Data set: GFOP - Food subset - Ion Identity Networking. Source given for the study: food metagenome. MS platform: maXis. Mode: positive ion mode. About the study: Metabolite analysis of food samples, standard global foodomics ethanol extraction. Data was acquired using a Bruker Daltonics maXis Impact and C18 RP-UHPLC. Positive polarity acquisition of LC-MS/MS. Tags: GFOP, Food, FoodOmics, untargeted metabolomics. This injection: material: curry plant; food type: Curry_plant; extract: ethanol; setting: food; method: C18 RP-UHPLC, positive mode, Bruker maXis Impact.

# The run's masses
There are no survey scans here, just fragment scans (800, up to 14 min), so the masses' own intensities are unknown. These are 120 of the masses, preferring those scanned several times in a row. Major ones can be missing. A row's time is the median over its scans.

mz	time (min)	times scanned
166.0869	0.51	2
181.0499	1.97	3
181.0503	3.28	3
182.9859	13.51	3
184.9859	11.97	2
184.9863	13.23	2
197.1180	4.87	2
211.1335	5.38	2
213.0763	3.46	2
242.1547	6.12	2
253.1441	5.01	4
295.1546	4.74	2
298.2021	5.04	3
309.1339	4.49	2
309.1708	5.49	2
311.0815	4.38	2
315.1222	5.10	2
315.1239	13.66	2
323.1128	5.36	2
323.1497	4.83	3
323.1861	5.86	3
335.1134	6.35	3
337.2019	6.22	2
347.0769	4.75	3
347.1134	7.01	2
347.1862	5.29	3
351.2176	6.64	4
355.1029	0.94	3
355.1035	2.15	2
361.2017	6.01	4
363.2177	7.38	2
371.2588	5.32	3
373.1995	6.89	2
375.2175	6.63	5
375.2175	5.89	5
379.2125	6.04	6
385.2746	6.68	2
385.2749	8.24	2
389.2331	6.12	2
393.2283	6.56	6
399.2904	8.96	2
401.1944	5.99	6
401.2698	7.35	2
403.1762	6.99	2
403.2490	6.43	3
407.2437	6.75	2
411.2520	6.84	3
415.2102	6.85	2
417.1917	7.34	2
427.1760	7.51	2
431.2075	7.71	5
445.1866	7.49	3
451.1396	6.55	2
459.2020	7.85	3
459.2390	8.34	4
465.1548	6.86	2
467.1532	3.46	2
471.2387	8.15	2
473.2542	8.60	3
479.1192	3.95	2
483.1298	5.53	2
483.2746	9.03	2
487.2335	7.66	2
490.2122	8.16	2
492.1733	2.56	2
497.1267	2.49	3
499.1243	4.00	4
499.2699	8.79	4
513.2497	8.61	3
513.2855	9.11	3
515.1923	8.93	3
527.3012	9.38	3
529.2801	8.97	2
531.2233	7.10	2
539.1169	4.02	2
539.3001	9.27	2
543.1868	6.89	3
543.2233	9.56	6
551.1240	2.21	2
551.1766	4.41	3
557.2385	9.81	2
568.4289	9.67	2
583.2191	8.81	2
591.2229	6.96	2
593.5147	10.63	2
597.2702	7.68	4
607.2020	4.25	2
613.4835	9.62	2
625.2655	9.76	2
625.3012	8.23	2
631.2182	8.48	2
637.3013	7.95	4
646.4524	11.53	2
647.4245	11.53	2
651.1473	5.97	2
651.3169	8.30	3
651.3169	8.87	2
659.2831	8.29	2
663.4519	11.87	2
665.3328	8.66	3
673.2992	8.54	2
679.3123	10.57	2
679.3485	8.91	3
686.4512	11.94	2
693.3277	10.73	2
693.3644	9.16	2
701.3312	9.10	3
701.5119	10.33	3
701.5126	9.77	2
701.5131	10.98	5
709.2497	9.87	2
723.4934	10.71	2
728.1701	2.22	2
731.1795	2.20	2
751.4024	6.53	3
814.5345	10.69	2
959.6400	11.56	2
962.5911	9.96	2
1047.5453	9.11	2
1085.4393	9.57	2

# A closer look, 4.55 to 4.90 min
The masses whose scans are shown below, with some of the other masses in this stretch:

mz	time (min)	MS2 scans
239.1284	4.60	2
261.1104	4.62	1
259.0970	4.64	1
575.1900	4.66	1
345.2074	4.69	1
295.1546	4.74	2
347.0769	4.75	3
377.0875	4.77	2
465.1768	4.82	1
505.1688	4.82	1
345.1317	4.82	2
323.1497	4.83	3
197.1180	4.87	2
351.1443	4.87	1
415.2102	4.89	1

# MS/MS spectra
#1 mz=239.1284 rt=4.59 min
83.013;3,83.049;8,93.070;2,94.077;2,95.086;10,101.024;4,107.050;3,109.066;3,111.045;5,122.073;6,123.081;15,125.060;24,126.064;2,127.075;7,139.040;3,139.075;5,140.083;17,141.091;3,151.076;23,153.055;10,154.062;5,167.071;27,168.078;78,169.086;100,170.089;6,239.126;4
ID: Ion C13H19O4+, likely [M+H]+ of C13H18O4; structure open. Class: Pyrans.
Peak assignments:
- 239.126: C13H19O4+ precursor
- 169.086: C9H13O3+ (C4H6O lost)
- 168.078: C9H12O3+•
- 153.055: C8H9O3+ (C5H10O lost)
- 151.076: C9H11O2+ (C4H8O2 lost)
- 139.075: C8H11O2+
- 127.075: C7H11O2+
- 125.060: C7H9O2+
- 123.081: C8H11O+
- 111.045: C6H7O2+
- 101.024: C4H5O3+
- 95.086: C7H11+
- 83.049: C5H7O+

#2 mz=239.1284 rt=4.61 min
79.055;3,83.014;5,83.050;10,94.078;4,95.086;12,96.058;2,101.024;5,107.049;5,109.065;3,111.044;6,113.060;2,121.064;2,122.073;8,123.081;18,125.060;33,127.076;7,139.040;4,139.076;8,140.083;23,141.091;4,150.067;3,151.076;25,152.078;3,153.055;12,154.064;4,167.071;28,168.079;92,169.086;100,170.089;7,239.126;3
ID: Ion C13H19O4+, likely [M+H]+ of C13H18O4; structure open. Class: Pyrans.
Peak assignments:
- 239.126: C13H19O4+ precursor
- 169.086: C9H13O3+ (C4H6O lost)
- 168.079: C9H12O3+•
- 153.055: C8H9O3+ (C5H10O lost)
- 151.076: C9H11O2+ (C4H8O2 lost)
- 139.076: C8H11O2+
- 127.076: C7H11O2+
- 125.060: C7H9O2+
- 123.081: C8H11O+
- 111.044: C6H7O2+
- 107.049: C7H7O+
- 101.024: C4H5O3+
- 95.086: C7H11+
- 83.050: C5H7O+
- 83.014: C4H3O2+

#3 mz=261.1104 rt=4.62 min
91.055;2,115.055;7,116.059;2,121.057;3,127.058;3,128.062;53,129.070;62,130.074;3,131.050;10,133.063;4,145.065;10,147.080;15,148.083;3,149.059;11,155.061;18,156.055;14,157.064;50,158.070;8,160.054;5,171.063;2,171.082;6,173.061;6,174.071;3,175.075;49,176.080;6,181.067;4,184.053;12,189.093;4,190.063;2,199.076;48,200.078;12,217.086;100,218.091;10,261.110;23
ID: Elutes with scan 1, and the two masses fit one molecule, C13H18O4, as [M+H]+ there and [M+Na]+ here. So this ion is probably C13H18NaO4+.

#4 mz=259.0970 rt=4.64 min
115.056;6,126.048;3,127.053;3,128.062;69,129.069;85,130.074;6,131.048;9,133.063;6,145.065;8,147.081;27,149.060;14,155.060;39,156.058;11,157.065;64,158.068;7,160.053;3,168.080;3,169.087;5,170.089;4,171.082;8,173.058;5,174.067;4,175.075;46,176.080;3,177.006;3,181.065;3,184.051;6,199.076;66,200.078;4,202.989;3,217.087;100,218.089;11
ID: [M+H]+ of C15H14O4; best candidate, uncertain: Acetomenaphthone, CC(=O)Oc1cc(C)c(OC(C)=O)c2ccccc12. Class: Naphthalenes.
Possible structures for C15H14O4 [M+H]+ (probability):
- Acetomenaphthone, CC(=O)Oc1cc(C)c(OC(C)=O)c2ccccc12: 0.58
- (4-acetyloxy-3-methylnaphthalen-2-yl) acetate, CC(=O)Oc1cc2ccccc2c(OC(C)=O)c1C: 0.04
- (5-acetyloxy-6-methylnaphthalen-1-yl) acetate, CC(=O)Oc1cccc2c(OC(C)=O)c(C)ccc12: 0.03
- none of these: 0.35
Peak assignments:
- 217.087: C13H13O3+ (C2H2O lost)
- 199.076: C13H11O2+ (C2H4O2 lost)
- 175.075: C11H11O2+ (C4H4O2 lost)
- 171.082: C12H11O+ (C3H4O3 lost)
- 157.065: C11H9O+
- 156.058: C11H8O+•
- 149.060: C9H9O2+
- 147.081: C10H11O+
- 145.065: C10H9O+
- 128.062: C10H8+•

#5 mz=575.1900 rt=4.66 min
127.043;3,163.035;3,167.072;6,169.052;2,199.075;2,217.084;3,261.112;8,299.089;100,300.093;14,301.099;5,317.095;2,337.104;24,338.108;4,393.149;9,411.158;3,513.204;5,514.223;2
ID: Tentative composition C30H32NaO10+.
Peak assignments:
- 337.104: C18H18NaO5+
- 299.089: C15H16NaO5+
- 261.112: C15H17O4+

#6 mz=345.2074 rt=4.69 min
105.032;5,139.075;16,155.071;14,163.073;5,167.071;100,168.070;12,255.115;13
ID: Tentative composition C21H29O4+.

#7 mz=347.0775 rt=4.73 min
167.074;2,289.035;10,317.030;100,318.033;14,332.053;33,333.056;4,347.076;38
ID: COc1c(O)c(OC)c2oc(-c3ccc(O)c(O)c3)cc(=O)c2c1O or a close isomer (C17H14O8, [M+H]+). Class: Flavonoids.
Peak assignments:
- 347.076: C17H15O8+ precursor
- 332.053: C16H12O8+•
- 317.030: C15H9O8+ (C2H6 lost)
- 289.035: C14H9O7+ (C3H6O lost)

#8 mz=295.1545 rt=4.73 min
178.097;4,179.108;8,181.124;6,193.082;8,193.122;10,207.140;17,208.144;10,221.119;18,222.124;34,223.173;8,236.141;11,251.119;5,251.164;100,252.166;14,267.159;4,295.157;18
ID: Tentative composition C16H23O5+.
Peak assignments:
- 295.157: C16H23O5+ precursor
- 267.159: C15H23O4+ (CO lost)
- 251.164: C15H23O3+ (CO2 lost)
- 236.141: C14H20O3+•
- 222.124: C13H18O3+•
- 221.119: C13H17O3+ (C3H6O2 lost)
- 207.140: C13H19O2+ (C3H4O3 lost)
- 193.122: C12H17O2+
- 181.124: C11H17O2+

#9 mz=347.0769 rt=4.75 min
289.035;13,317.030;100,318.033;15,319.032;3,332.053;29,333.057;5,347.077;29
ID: COc1c(O)c(OC)c2oc(-c3ccc(O)c(O)c3)cc(=O)c2c1O or a close isomer (C17H14O8, [M+H]+). Class: Flavonoids.
Peak assignments:
- 347.077: C17H15O8+ precursor
- 332.053: C16H12O8+•
- 317.030: C15H9O8+ (C2H6 lost)
- 289.035: C14H9O7+ (C3H6O lost)

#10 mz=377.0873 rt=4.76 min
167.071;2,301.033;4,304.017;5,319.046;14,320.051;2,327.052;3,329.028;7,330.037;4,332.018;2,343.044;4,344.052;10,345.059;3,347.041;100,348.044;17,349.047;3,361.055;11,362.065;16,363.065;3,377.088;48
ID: Ion C18H17O9+, likely [M+H]+ of C18H16O9; structure open. Class: Flavonoids.
Peak assignments:
- 377.088: C18H17O9+ precursor
- 362.065: C17H14O9+•
- 361.055: C17H13O9+ (CH4 lost)
- 347.041: C16H11O9+ (C2H6 lost)
- 329.028: C16H9O8+
- 319.046: C15H11O8+ (C3H6O lost)

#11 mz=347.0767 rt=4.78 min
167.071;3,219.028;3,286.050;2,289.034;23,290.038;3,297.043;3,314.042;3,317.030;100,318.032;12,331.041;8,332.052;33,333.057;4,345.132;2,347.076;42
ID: COc1c(O)c(OC)c2oc(-c3ccc(O)c(O)c3)cc(=O)c2c1O or a close isomer (C17H14O8, [M+H]+). Class: Flavonoids.
Peak assignments:
- 347.076: C17H15O8+ precursor
- 332.052: C16H12O8+•
- 317.030: C15H9O8+ (C2H6 lost)
- 289.034: C14H9O7+ (C3H6O lost)

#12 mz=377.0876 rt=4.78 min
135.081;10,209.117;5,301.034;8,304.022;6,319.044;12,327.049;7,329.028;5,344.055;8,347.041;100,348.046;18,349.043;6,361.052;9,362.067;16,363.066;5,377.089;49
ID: Ion C18H17O9+, likely [M+H]+ of C18H16O9; structure open. Class: Flavonoids.
Peak assignments:
- 377.089: C18H17O9+ precursor
- 347.041: C16H11O9+ (C2H6 lost)
- 327.049: C17H11O7+
- 319.044: C15H11O8+ (C3H6O lost)
- 301.034: C15H9O7+ (C3H8O2 lost)
- 135.081: C9H11O+

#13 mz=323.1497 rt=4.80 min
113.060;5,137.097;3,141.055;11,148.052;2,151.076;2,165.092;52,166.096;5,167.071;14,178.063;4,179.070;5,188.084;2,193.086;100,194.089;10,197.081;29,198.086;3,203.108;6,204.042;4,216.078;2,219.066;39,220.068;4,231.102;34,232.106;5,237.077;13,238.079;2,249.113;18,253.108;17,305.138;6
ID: Ion C17H23O6+, likely [M+H]+ of C17H22O6; structure open.
Peak assignments:
- 305.138: C17H21O5+ (H2O lost)
- 253.108: C13H17O5+ (C4H6O lost)
- 249.113: C14H17O4+ (C3H6O2 lost)
- 237.077: C12H13O5+ (C5H10O lost)
- 231.102: C14H15O3+ (C3H8O3 lost)
- 219.066: C12H11O4+
- 203.108: C13H15O2+
- 197.081: C10H13O4+
- 193.086: C11H13O3+
- 179.070: C10H11O3+
- 165.092: C10H13O2+
- 141.055: C7H9O3+
- 113.060: C6H9O2+

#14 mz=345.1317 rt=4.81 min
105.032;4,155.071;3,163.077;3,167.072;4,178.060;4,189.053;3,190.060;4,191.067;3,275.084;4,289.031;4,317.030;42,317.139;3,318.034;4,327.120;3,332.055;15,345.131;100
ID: Elutes with scan 13, and together they fit one molecule, C17H22O6, as [M+H]+ there and [M+Na]+ here. The ion is then C17H22NaO6+.

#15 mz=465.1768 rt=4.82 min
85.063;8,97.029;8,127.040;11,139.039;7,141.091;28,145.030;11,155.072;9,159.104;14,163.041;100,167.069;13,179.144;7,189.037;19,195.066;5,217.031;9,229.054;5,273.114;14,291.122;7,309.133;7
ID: Fragments with one fitting formula: 127.040 C6H7O3+, 97.029 C5H5O2+.

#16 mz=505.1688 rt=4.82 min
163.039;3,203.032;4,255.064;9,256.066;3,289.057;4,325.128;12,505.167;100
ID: Tentative composition C23H30NaO11+.
Peak assignments:
- 505.167: C23H30NaO11+ precursor
- 289.057: C11H13O9+
- 255.064: C13H12NaO4+
- 203.032: C9H8NaO4+
- 163.039: C9H7O3+

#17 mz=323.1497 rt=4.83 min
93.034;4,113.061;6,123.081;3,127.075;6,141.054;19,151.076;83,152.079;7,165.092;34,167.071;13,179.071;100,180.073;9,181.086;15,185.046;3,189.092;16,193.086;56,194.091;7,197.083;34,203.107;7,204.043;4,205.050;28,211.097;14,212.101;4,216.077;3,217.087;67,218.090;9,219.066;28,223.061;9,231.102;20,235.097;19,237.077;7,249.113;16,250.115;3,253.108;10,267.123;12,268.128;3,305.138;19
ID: Ion C17H23O6+, likely [M+H]+ of C17H22O6; structure open.
Peak assignments:
- 305.138: C17H21O5+ (H2O lost)
- 267.123: C14H19O5+ (C3H4O lost)
- 253.108: C13H17O5+ (C4H6O lost)
- 249.113: C14H17O4+ (C3H6O2 lost)
- 237.077: C12H13O5+ (C5H10O lost)
- 235.097: C13H15O4+ (C4H8O2 lost)
- 231.102: C14H15O3+ (C3H8O3 lost)
- 223.061: C11H11O5+
- 219.066: C12H11O4+
- 217.087: C13H13O3+
- 211.097: C11H15O4+
- 205.050: C11H9O4+
- 203.107: C13H15O2+
- 193.086: C11H13O3+
- 189.092: C12H13O2+
- 181.086: C10H13O3+
- 179.071: C10H11O3+
- 165.092: C10H13O2+
- 151.076: C9H11O2+
- 127.075: C7H11O2+

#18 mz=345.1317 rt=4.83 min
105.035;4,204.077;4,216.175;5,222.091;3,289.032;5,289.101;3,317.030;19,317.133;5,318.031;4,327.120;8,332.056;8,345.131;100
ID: Appears at about the same time as scan 13, and the two masses fit one molecule, C17H22O6, as [M+H]+ there and [M+Na]+ here. So this ion is probably C17H22NaO6+.

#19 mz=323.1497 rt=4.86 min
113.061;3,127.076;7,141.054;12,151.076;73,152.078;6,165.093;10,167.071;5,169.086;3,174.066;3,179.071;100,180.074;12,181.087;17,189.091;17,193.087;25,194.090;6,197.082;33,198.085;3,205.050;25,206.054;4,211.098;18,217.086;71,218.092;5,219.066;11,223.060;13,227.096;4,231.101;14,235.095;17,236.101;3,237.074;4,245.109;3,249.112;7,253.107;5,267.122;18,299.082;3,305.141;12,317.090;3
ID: Ion C17H23O6+, likely [M+H]+ of C17H22O6; structure open.
Peak assignments:
- 267.122: C14H19O5+ (C3H4O lost)
- 253.107: C13H17O5+ (C4H6O lost)
- 249.112: C14H17O4+ (C3H6O2 lost)
- 231.101: C14H15O3+ (C3H8O3 lost)
- 223.060: C11H11O5+
- 219.066: C12H11O4+
- 217.086: C13H13O3+
- 211.098: C11H15O4+
- 205.050: C11H9O4+
- 197.082: C10H13O4+
- 193.087: C11H13O3+
- 189.091: C12H13O2+
- 181.087: C10H13O3+
- 179.071: C10H11O3+
- 151.076: C9H11O2+
- 141.054: C7H9O3+
- 127.076: C7H11O2+

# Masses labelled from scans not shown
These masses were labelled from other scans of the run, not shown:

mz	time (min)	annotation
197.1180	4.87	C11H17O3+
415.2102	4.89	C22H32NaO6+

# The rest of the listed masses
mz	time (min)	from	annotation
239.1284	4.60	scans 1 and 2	probably C13H18O4 [M+H]+
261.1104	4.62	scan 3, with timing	probably [M+Na]+ of the molecule that gives 239.1284 (C13H18O4)
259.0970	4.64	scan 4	tentatively Acetomenaphthone, C15H14O4 [M+H]+
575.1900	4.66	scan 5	tentatively C30H32NaO10+
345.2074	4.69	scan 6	tentatively C21H29O4+
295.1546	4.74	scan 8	tentatively C16H23O5+
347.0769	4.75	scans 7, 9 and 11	COc1c(O)c(OC)c2oc(-c3ccc(O)c(O)c3)cc(=O)c2c1O or an isomer, C17H14O8 [M+H]+
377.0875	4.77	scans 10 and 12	probably C18H16O9 [M+H]+
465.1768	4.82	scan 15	unlabelled
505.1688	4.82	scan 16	tentatively C23H30NaO11+
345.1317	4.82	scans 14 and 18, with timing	probably [M+Na]+ of the molecule that gives 323.1497 (C17H22O6)
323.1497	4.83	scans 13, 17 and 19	probably C17H22O6 [M+H]+
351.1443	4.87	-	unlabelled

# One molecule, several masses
- At 4.60 min, 2 masses probably come from one molecule, C13H18O4: 239.1284 [M+H]+ and 261.1104 [M+Na]+.
- At 4.83 min, 2 masses probably come from one molecule, C17H22O6: 323.1497 [M+H]+ and 345.1317 [M+Na]+.